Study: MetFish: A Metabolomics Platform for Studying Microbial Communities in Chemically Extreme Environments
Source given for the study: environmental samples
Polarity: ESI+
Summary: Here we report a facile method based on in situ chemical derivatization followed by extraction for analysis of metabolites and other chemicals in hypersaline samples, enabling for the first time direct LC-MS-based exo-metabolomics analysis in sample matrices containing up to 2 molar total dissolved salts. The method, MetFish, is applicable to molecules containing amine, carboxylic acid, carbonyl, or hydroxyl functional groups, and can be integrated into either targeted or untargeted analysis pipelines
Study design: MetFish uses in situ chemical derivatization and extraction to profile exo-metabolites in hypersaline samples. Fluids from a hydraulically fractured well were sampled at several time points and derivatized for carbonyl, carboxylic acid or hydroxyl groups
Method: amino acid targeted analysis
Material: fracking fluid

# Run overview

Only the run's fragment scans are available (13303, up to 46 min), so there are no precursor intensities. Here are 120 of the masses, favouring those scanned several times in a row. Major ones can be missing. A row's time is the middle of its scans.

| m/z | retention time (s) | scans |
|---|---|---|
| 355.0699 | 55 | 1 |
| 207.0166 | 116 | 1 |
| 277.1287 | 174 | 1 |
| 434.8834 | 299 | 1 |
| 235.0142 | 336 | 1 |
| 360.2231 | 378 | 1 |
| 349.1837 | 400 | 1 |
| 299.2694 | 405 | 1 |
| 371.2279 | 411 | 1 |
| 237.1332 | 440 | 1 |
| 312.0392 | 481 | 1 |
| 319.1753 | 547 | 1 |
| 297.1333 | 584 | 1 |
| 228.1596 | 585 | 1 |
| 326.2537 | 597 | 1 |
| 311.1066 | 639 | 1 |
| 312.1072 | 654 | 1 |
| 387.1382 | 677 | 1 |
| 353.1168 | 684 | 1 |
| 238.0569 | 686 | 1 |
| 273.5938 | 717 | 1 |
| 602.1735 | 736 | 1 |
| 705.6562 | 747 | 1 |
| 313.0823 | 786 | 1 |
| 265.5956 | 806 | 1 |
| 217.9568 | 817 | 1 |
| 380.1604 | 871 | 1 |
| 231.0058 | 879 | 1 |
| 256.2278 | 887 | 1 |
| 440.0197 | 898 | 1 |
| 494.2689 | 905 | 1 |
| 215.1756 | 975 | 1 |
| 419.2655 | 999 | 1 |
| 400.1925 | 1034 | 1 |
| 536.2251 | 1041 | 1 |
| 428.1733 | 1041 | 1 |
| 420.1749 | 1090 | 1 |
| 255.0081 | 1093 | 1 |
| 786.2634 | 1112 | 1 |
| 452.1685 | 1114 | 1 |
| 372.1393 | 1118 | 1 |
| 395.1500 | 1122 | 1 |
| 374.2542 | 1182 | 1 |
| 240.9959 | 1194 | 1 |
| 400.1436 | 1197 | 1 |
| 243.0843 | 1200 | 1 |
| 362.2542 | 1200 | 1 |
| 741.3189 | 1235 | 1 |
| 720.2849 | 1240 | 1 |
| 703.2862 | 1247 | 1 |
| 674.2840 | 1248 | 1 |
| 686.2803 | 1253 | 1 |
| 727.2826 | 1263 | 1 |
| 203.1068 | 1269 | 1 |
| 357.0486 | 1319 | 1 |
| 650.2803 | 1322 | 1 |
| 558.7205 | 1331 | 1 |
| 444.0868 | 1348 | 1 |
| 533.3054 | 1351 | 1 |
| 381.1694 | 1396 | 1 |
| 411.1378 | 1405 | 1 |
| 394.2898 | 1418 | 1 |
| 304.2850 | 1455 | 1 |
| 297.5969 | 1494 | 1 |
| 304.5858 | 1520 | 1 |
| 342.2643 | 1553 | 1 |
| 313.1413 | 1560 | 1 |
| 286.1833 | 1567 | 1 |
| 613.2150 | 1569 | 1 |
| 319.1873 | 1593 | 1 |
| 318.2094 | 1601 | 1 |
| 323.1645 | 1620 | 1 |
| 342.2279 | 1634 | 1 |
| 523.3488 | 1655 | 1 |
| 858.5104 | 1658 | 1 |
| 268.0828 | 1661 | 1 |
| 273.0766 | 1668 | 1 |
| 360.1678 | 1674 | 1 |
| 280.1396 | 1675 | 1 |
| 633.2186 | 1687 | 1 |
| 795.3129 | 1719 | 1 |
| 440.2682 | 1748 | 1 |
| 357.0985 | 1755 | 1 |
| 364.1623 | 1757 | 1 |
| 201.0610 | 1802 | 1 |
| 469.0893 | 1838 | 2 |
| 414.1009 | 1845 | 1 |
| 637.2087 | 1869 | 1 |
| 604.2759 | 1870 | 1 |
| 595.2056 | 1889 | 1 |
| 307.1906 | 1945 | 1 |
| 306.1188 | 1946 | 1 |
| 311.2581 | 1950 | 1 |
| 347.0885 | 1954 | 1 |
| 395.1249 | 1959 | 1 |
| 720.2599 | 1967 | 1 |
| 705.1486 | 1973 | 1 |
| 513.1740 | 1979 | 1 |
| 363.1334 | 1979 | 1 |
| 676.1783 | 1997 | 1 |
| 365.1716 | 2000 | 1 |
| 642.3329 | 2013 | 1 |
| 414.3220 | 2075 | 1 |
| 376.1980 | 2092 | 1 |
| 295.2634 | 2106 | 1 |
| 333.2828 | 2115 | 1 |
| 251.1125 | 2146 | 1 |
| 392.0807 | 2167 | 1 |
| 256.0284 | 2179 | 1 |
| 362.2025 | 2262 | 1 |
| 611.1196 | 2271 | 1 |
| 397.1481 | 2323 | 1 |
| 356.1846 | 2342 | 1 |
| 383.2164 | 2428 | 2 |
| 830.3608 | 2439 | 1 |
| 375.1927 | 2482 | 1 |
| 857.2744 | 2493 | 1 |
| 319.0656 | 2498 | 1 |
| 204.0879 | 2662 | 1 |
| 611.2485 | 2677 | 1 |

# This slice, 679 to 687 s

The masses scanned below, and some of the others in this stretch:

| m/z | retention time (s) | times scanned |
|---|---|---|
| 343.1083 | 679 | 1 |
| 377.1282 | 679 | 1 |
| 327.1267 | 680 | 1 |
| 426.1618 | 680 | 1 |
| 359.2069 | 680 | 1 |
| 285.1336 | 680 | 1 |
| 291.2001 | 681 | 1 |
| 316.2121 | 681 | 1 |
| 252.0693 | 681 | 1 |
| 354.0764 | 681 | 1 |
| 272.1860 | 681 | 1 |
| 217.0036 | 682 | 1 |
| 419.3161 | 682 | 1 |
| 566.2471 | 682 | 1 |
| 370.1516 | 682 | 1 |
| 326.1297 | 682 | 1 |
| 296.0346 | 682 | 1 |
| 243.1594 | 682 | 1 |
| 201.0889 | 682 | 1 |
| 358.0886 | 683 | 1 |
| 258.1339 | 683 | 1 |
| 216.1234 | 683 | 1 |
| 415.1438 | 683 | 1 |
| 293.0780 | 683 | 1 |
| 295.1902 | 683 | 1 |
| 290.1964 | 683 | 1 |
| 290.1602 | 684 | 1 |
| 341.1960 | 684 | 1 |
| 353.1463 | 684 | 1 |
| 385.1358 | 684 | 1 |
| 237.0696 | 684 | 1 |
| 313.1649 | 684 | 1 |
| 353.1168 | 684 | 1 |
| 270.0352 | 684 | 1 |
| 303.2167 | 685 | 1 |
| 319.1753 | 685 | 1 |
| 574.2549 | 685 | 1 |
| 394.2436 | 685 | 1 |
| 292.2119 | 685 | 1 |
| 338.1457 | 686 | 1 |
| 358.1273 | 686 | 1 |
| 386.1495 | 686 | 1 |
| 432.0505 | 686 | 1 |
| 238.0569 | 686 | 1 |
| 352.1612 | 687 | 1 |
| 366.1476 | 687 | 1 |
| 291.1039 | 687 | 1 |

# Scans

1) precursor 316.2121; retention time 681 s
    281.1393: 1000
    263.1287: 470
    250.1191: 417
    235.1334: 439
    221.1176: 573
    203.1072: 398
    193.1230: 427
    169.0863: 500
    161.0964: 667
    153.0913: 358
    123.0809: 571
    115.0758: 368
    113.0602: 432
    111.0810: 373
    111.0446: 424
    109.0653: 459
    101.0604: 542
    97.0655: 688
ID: Ion C16H30NO5+, likely [M+NH4]+ of C16H26O5; structure open. Confidence 0.76.
Peaks: 97.0655 C6H9O+ | 101.0604 C5H9O2+ | 109.0653 C7H9O+ | 111.0446 C6H7O2+ | 111.0810 C7H11O+ | 113.0602 C6H9O2+ | 115.0758 C6H11O2+ | 123.0809 C8H11O+ | 153.0913 C9H13O2+ | 161.0964 C11H13O+ | 169.0863 C9H13O3+ | 203.1072 C13H15O2+ | 221.1176 C13H17O3+ | 235.1334 C14H19O3+

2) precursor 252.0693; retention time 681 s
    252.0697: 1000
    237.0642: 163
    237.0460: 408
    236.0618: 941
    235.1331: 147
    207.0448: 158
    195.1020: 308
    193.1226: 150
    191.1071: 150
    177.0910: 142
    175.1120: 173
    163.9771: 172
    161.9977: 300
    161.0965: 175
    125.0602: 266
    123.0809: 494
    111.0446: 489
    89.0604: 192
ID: Ion C12H14NO3S+, likely [M+H]+ of C12H13NO3S; structure open. A better scan would help confirm this. Confidence 0.93.
Peaks: 111.0446 C6H7O2+ | 123.0809 C8H11O+ | 125.0602 C7H9O2+ | 161.0965 C11H13O+ | 177.0910 C11H13O2+ | 237.0460 C11H11NO3S+• | 252.0697 precursor
Chance of each structure for C12H13NO3S [M+H]+: Dansyl acid, CN(C)c1cccc2c(S(=O)(=O)O)cccc12: 41% | 5-(dimethylamino)-2-naphthalenesulfonic acid, CN(C)c1cccc2cc(S(=O)(=O)O)ccc12: 3% | none of these: 56%

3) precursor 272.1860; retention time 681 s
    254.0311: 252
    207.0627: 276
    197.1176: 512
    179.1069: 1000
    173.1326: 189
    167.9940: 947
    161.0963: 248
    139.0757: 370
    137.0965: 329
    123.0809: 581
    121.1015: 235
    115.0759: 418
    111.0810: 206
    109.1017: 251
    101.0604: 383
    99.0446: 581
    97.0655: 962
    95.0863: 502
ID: Ion C14H26NO4+, likely [M+NH4]+ of C14H22O4; structure open. Confidence 0.77.
Peaks: 95.0863 C7H11+ | 97.0655 C6H9O+ | 99.0446 C5H7O2+ | 101.0604 C5H9O2+ | 109.1017 C8H13+ | 111.0810 C7H11O+ | 115.0759 C6H11O2+ | 121.1015 C9H13+ | 123.0809 C8H11O+ | 137.0965 C9H13O+ | 139.0757 C8H11O2+ | 161.0963 C11H13O+ | 173.1326 C13H17+ | 179.1069 C11H15O2+ | 197.1176 C11H17O3+

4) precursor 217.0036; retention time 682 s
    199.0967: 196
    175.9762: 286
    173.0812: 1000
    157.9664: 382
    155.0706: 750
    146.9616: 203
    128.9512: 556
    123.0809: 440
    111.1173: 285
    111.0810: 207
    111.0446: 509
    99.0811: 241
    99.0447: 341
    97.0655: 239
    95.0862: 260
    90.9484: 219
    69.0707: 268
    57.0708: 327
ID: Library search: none. No formula scored well.

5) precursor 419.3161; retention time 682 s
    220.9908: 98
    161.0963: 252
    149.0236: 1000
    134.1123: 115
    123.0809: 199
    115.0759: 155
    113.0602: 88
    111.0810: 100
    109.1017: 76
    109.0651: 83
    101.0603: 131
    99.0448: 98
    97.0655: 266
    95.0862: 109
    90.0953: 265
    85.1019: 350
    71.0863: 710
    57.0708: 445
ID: Ion C26H43O4+, likely [M+H]+ of C26H42O4; structure open. Confidence 1.00.
Peaks: 57.0708 C4H9+ | 71.0863 C5H11+ | 85.1019 C6H13+ | 95.0862 C7H11+ | 97.0655 C6H9O+ | 99.0448 C5H7O2+ | 101.0603 C5H9O2+ | 109.0651 C7H9O+ | 109.1017 C8H13+ | 111.0810 C7H11O+ | 113.0602 C6H9O2+ | 115.0759 C6H11O2+ | 123.0809 C8H11O+ | 149.0236 C8H5O3+ | 161.0963 C11H13O+

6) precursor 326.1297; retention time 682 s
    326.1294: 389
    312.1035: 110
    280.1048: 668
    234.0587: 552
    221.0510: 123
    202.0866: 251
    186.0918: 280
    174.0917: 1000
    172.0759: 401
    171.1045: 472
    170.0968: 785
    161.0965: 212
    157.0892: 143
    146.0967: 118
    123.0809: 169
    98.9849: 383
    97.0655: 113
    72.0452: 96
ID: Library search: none. No formula scored well. Small ions: 146.0967 C10H12N+, 123.0809 C8H11O+, 97.0655 C6H9O+, 72.0452 C3H6NO+.

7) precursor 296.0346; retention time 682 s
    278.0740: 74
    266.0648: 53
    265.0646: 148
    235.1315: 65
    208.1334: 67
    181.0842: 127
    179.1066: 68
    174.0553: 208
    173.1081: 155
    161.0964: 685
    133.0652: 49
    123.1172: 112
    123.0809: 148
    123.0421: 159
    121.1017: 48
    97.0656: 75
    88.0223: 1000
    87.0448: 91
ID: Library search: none. No formula scored well. Small ions: 87.0448 C4H7O2+.

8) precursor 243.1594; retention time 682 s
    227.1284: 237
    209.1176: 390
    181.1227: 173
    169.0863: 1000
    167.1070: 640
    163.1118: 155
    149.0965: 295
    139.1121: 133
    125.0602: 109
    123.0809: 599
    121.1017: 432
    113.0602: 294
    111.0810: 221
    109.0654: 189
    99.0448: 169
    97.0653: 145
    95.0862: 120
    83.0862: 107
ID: Ion C13H23O4+, likely [M+H]+ of C13H22O4; structure open. Confidence 0.83.
Peaks: 83.0862 C6H11+ | 95.0862 C7H11+ | 97.0653 C6H9O+ | 99.0448 C5H7O2+ | 109.0654 C7H9O+ | 111.0810 C7H11O+ | 113.0602 C6H9O2+ | 121.1017 C9H13+ | 123.0809 C8H11O+ | 125.0602 C7H9O2+ | 139.1121 C9H15O+ | 149.0965 C10H13O+ | 163.1118 C11H15O+ | 167.1070 C10H15O2+ | 169.0863 C9H13O3+ | 181.1227 C11H17O2+ | 209.1176 C12H17O3+ | 227.1284 C12H19O4+

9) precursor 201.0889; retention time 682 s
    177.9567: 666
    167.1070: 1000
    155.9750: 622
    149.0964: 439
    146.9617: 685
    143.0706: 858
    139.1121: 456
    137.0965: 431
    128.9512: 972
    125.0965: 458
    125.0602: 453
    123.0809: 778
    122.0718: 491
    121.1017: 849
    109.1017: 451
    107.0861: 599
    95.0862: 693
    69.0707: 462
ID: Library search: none. No formula scored well. Small ions: 137.0965 C9H13O+, 125.0602 C7H9O2+, 123.0809 C8H11O+, 122.0718 C6H8N3+, 121.1017 C9H13+, 109.1017 C8H13+, 107.0861 C8H11+, 95.0862 C7H11+, 69.0707 C5H9+.

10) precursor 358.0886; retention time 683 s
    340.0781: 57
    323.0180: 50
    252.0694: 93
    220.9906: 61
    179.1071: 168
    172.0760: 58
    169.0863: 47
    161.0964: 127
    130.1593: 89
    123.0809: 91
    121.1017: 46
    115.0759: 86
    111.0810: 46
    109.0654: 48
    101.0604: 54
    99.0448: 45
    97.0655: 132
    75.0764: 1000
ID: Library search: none. No formula scored well. Small ions: 130.1593 C8H20N+, 123.0809 C8H11O+, 115.0759 C6H11O2+, 101.0604 C5H9O2+, 97.0655 C6H9O+.

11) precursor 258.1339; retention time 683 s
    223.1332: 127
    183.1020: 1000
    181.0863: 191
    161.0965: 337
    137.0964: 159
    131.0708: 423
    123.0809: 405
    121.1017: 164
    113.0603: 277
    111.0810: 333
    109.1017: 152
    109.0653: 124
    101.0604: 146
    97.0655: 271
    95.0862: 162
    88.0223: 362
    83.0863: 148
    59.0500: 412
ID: Ion formula probably C12H20NO5+. Confidence 0.81.
Peaks: 59.0500 C3H7O+ | 83.0863 C6H11+ | 95.0862 C7H11+ | 97.0655 C6H9O+ | 101.0604 C5H9O2+ | 109.0653 C7H9O+ | 109.1017 C8H13+ | 111.0810 C7H11O+ | 113.0603 C6H9O2+ | 121.1017 C9H13+ | 123.0809 C8H11O+ | 131.0708 C6H11O3+ | 137.0964 C9H13O+ | 161.0965 C11H13O+ | 181.0863 C10H13O3+ | 183.1020 C10H15O3+

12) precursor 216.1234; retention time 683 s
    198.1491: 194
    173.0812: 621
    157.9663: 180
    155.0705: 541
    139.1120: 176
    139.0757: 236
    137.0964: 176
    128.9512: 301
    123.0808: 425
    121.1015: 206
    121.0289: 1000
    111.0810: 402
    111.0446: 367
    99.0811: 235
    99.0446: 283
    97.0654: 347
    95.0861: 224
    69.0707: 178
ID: Ion C10H18NO4+, likely [M+NH4]+ of C10H14O4; structure open. Confidence 0.94.
Peaks: 69.0707 C5H9+ | 95.0861 C7H11+ | 97.0654 C6H9O+ | 99.0446 C5H7O2+ | 99.0811 C6H11O+ | 111.0446 C6H7O2+ | 111.0810 C7H11O+ | 121.0289 C7H5O2+ | 121.1015 C9H13+ | 123.0808 C8H11O+ | 137.0964 C9H13O+ | 139.0757 C8H11O2+ | 139.1120 C9H15O+ | 155.0705 C8H11O3+ | 173.0812 C8H13O4+

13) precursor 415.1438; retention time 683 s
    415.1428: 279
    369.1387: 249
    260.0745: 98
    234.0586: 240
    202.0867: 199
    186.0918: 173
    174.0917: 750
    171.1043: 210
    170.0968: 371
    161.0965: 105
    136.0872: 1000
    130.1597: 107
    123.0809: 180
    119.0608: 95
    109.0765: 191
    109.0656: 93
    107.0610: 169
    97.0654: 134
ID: Ion formula probably C20H23N4O4S+. Confidence 0.57.
Peaks: 97.0654 C6H9O+ | 107.0610 C6H7N2+ | 109.0656 C7H9O+ | 109.0765 C6H9N2+ | 119.0608 C7H7N2+ | 123.0809 C8H11O+ | 136.0872 C7H10N3+ | 161.0965 C11H13O+ | 186.0918 C12H12NO+ | 202.0867 C12H12NO2+ | 234.0586 C12H12NO2S+ | 260.0745 C14H14NO2S+ | 369.1387 C19H21N4O2S+ | 415.1428 precursor

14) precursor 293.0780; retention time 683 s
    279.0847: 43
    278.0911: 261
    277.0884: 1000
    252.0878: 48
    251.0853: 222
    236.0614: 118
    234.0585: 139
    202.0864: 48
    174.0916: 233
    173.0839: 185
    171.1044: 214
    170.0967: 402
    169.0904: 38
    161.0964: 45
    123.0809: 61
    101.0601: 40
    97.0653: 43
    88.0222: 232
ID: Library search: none. No formula scored well. Small ions: 123.0809 C8H11O+.

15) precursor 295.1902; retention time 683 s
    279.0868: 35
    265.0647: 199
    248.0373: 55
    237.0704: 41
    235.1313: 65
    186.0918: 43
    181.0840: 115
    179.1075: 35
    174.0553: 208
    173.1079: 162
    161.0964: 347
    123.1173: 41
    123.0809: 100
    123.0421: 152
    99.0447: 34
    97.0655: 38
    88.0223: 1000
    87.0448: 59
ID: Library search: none. No formula scored well. Small ions: 173.1079 C11H13N2+, 123.0809 C8H11O+, 87.0448 C4H7O2+.

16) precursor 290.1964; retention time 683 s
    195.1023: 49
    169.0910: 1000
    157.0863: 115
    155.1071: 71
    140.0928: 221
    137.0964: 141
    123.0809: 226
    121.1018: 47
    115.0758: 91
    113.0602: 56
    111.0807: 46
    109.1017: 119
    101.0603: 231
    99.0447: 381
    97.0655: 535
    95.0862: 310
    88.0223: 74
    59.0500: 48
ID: Ion C14H28NO5+, likely [M+NH4]+ of C14H24O5; structure open. A better scan would help confirm this. Confidence 0.83.
Peaks: 59.0500 C3H7O+ | 95.0862 C7H11+ | 97.0655 C6H9O+ | 99.0447 C5H7O2+ | 101.0603 C5H9O2+ | 109.1017 C8H13+ | 111.0807 C7H11O+ | 113.0602 C6H9O2+ | 115.0758 C6H11O2+ | 121.1018 C9H13+ | 123.0809 C8H11O+ | 137.0964 C9H13O+ | 155.1071 C9H15O2+ | 157.0863 C8H13O3+ | 195.1023 C11H15O3+

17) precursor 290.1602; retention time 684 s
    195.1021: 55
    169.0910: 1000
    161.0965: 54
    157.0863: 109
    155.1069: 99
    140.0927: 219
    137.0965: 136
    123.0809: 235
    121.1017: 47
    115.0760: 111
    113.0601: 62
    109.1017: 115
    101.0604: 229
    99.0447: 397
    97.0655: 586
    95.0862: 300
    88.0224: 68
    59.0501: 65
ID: Ion formula probably C13H24NO6+. Confidence 0.59.
Peaks: 59.0501 C3H7O+ | 95.0862 C7H11+ | 97.0655 C6H9O+ | 99.0447 C5H7O2+ | 101.0604 C5H9O2+ | 109.1017 C8H13+ | 113.0601 C6H9O2+ | 115.0760 C6H11O2+ | 121.1017 C9H13+ | 123.0809 C8H11O+ | 137.0965 C9H13O+ | 155.1069 C9H15O2+ | 157.0863 C8H13O3+ | 161.0965 C11H13O+ | 195.1021 C11H15O3+

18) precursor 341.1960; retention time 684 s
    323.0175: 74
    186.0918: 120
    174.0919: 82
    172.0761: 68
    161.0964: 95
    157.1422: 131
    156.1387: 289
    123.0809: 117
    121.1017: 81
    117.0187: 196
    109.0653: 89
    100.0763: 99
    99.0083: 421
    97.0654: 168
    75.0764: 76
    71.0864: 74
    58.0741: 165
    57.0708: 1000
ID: Ion formula probably C18H29O6+. Confidence 0.59.
Peaks: 57.0708 C4H9+ | 71.0864 C5H11+ | 97.0654 C6H9O+ | 99.0083 C4H3O3+ | 109.0653 C7H9O+ | 117.0187 C4H5O4+ | 121.1017 C9H13+ | 123.0809 C8H11O+ | 161.0964 C11H13O+

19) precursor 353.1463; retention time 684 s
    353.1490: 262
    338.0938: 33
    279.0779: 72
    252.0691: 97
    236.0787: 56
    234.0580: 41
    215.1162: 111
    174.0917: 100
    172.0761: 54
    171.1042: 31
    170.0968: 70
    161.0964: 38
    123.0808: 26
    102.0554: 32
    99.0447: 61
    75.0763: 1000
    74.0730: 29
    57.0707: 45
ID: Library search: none. No formula scored well. Small ions: 99.0447 C5H7O2+.

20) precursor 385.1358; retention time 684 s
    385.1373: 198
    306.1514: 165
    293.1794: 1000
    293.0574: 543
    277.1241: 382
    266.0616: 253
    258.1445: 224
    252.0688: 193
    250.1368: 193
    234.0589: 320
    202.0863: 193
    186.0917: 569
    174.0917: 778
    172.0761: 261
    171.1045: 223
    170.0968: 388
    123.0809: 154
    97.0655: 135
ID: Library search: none. No formula scored well. Small ions: 123.0809 C8H11O+, 97.0655 C6H9O+.

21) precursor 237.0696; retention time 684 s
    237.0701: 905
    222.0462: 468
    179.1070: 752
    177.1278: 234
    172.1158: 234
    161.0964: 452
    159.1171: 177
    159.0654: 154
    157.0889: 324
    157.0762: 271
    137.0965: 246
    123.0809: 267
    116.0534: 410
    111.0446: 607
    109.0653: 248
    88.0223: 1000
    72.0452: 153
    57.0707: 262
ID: Ion formula probably C11H13N2O2S+. Confidence 0.62.
Peaks: 57.0707 C4H9+ | 72.0452 C3H6NO+ | 88.0223 C3H6NS+ | 109.0653 C7H9O+ | 111.0446 C6H7O2+ | 116.0534 C5H10NS+ | 123.0809 C8H11O+ | 137.0965 C9H13O+ | 157.0762 C10H9N2+ | 157.0889 C11H11N+• | 161.0964 C11H13O+ | 222.0462 C10H10N2O2S+• | 237.0701 precursor

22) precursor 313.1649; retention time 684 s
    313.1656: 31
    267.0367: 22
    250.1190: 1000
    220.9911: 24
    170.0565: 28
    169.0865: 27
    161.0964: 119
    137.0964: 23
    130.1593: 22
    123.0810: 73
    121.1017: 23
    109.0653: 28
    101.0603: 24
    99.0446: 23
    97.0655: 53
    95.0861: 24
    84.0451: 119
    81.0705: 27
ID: Ion formula probably C16H25O6+. The call may need more than this one scan.

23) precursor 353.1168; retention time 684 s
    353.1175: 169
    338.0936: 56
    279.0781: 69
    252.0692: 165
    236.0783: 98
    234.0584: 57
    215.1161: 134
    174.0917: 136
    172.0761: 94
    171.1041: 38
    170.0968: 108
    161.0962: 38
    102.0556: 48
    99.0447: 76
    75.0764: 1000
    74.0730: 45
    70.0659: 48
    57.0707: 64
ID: Ion formula probably C16H21N2O5S+. Some main peaks are unassigned, so the spectrum may be mixed.

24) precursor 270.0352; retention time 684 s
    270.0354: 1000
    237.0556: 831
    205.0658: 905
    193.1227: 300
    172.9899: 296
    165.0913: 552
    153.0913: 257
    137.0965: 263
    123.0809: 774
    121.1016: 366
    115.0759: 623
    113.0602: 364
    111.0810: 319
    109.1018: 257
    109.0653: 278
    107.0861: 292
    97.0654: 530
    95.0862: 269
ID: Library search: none. Ranked ion formulas (unconfirmed): C12H13ClNO2S+, score 0.62. The first would be C12H12ClNO2S as [M+H]+. If C12H13ClNO2S+: assigned product ions: 165.0913 C10H13O2+, 137.0965 C9H13O+, 123.0809 C8H11O+, 121.1016 C9H13+, 115.0759 C6H11O2+, 113.0602 C6H9O2+, 111.0810 C7H11O+, 109.0653 C7H9O+, 107.0861 C8H11+, 97.0654 C6H9O+, 95.0862 C7H11+.

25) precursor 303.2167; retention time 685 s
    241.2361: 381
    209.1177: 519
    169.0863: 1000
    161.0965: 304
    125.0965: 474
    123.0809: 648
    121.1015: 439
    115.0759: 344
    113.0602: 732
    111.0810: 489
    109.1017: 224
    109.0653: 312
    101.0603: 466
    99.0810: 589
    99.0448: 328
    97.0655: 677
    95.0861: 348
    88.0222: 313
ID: Ion formula probably C16H31O5+. Confidence 0.53.
Peaks: 95.0861 C7H11+ | 97.0655 C6H9O+ | 99.0448 C5H7O2+ | 99.0810 C6H11O+ | 101.0603 C5H9O2+ | 109.0653 C7H9O+ | 109.1017 C8H13+ | 111.0810 C7H11O+ | 113.0602 C6H9O2+ | 115.0759 C6H11O2+ | 121.1015 C9H13+ | 123.0809 C8H11O+ | 125.0965 C8H13O+ | 161.0965 C11H13O+

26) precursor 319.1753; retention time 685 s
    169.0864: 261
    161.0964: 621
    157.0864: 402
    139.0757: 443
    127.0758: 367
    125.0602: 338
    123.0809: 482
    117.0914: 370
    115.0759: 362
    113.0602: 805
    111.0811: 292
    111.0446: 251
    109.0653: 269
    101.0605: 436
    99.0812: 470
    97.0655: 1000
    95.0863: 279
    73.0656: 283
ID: Ion formula probably C15H27O7+. Confidence 0.72.
Peaks: 73.0656 C4H9O+ | 95.0863 C7H11+ | 97.0655 C6H9O+ | 99.0812 C6H11O+ | 101.0605 C5H9O2+ | 109.0653 C7H9O+ | 111.0446 C6H7O2+ | 111.0811 C7H11O+ | 113.0602 C6H9O2+ | 115.0759 C6H11O2+ | 117.0914 C6H13O2+ | 123.0809 C8H11O+ | 125.0602 C7H9O2+ | 127.0758 C7H11O2+ | 139.0757 C8H11O2+ | 157.0864 C8H13O3+ | 161.0964 C11H13O+ | 169.0864 C9H13O3+

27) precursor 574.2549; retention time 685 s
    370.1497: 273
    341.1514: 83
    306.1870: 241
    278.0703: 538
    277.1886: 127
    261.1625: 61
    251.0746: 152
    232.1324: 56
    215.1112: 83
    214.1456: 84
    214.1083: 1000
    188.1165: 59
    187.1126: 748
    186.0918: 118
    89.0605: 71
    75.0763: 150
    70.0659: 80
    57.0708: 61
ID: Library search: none. No formula scored well. Small ions: 89.0605 C4H9O2+, 70.0659 C4H8N+, 57.0708 C4H9+.

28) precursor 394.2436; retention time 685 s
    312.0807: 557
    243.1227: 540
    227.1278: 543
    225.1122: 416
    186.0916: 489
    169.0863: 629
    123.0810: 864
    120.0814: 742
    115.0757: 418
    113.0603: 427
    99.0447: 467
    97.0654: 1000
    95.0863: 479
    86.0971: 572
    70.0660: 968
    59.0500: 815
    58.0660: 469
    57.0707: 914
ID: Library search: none. Ranked ion formulas (unconfirmed): C18H36NO8+, score 0.51. If C18H36NO8+: fragment formulas: 186.0916 C12H12NO+, 169.0863 C9H13O3+, 123.0810 C8H11O+, 115.0757 C6H11O2+, 113.0603 C6H9O2+, 99.0447 C5H7O2+, 97.0654 C6H9O+, 95.0863 C7H11+, 59.0500 C3H7O+, 57.0707 C4H9+.

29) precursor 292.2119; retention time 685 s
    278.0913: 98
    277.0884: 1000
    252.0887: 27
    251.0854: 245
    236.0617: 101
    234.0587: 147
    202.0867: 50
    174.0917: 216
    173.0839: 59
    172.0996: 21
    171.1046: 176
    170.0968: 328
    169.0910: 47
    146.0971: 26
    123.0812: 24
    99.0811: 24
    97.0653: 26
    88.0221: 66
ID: Ion formula probably C14H30NO5+. This ion alone may not settle the call. Some main peaks are unassigned, so the spectrum may be mixed.

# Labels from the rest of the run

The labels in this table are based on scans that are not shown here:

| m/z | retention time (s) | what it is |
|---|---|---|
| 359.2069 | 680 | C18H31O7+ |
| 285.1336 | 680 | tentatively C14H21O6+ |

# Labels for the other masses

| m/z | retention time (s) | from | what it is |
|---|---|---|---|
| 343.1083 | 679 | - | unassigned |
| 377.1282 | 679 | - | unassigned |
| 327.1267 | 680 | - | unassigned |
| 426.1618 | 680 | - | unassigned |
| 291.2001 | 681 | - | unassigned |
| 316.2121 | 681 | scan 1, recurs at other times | probably C16H26O5 [M+NH4]+ (perhaps background, or a peak's tail) |
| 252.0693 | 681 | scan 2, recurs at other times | probably C12H13NO3S [M+H]+ (perhaps background, or a peak's tail) |
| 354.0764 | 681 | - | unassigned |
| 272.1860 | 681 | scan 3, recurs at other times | probably C14H22O4 [M+NH4]+ (perhaps background, or a peak's tail) |
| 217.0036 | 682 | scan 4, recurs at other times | unassigned (perhaps background, or a peak's tail) |
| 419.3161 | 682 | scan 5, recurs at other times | probably C26H42O4 [M+H]+ (perhaps background, or a peak's tail) |
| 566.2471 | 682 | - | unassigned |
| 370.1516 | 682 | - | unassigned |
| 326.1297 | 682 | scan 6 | unassigned |
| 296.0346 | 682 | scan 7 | unassigned |
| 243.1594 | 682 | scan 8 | probably C13H22O4 [M+H]+ |
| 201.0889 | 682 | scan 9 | unassigned |
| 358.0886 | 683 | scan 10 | unassigned |
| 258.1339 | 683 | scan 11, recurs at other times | tentatively C12H20NO5+ (perhaps background, or a peak's tail) |
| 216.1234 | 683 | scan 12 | probably C10H14O4 [M+NH4]+ |
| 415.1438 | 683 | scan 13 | tentatively C20H23N4O4S+ |
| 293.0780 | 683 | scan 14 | unassigned |
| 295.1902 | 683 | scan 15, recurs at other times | unassigned (perhaps background, or a peak's tail) |
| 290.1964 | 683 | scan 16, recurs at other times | probably C14H24O5 [M+NH4]+ (perhaps background, or a peak's tail) |
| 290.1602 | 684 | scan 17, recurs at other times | tentatively C13H24NO6+ (perhaps background, or a peak's tail) |
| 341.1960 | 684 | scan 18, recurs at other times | tentatively C18H29O6+ (perhaps background, or a peak's tail) |
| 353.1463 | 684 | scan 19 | unassigned |
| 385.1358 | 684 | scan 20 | unassigned |
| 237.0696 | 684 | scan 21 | tentatively C11H13N2O2S+ |
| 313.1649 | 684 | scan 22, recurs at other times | tentatively C16H25O6+ (perhaps background, or a peak's tail) |
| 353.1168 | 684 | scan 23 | tentatively C16H21N2O5S+ (the spectrum may be mixed) |
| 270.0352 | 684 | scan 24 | unassigned |
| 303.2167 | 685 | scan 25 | tentatively C16H31O5+ |
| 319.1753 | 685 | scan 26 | tentatively C15H27O7+ |
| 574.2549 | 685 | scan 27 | unassigned |
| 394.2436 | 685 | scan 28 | unassigned |
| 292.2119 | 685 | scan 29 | tentatively C14H30NO5+ (the spectrum may be mixed) |
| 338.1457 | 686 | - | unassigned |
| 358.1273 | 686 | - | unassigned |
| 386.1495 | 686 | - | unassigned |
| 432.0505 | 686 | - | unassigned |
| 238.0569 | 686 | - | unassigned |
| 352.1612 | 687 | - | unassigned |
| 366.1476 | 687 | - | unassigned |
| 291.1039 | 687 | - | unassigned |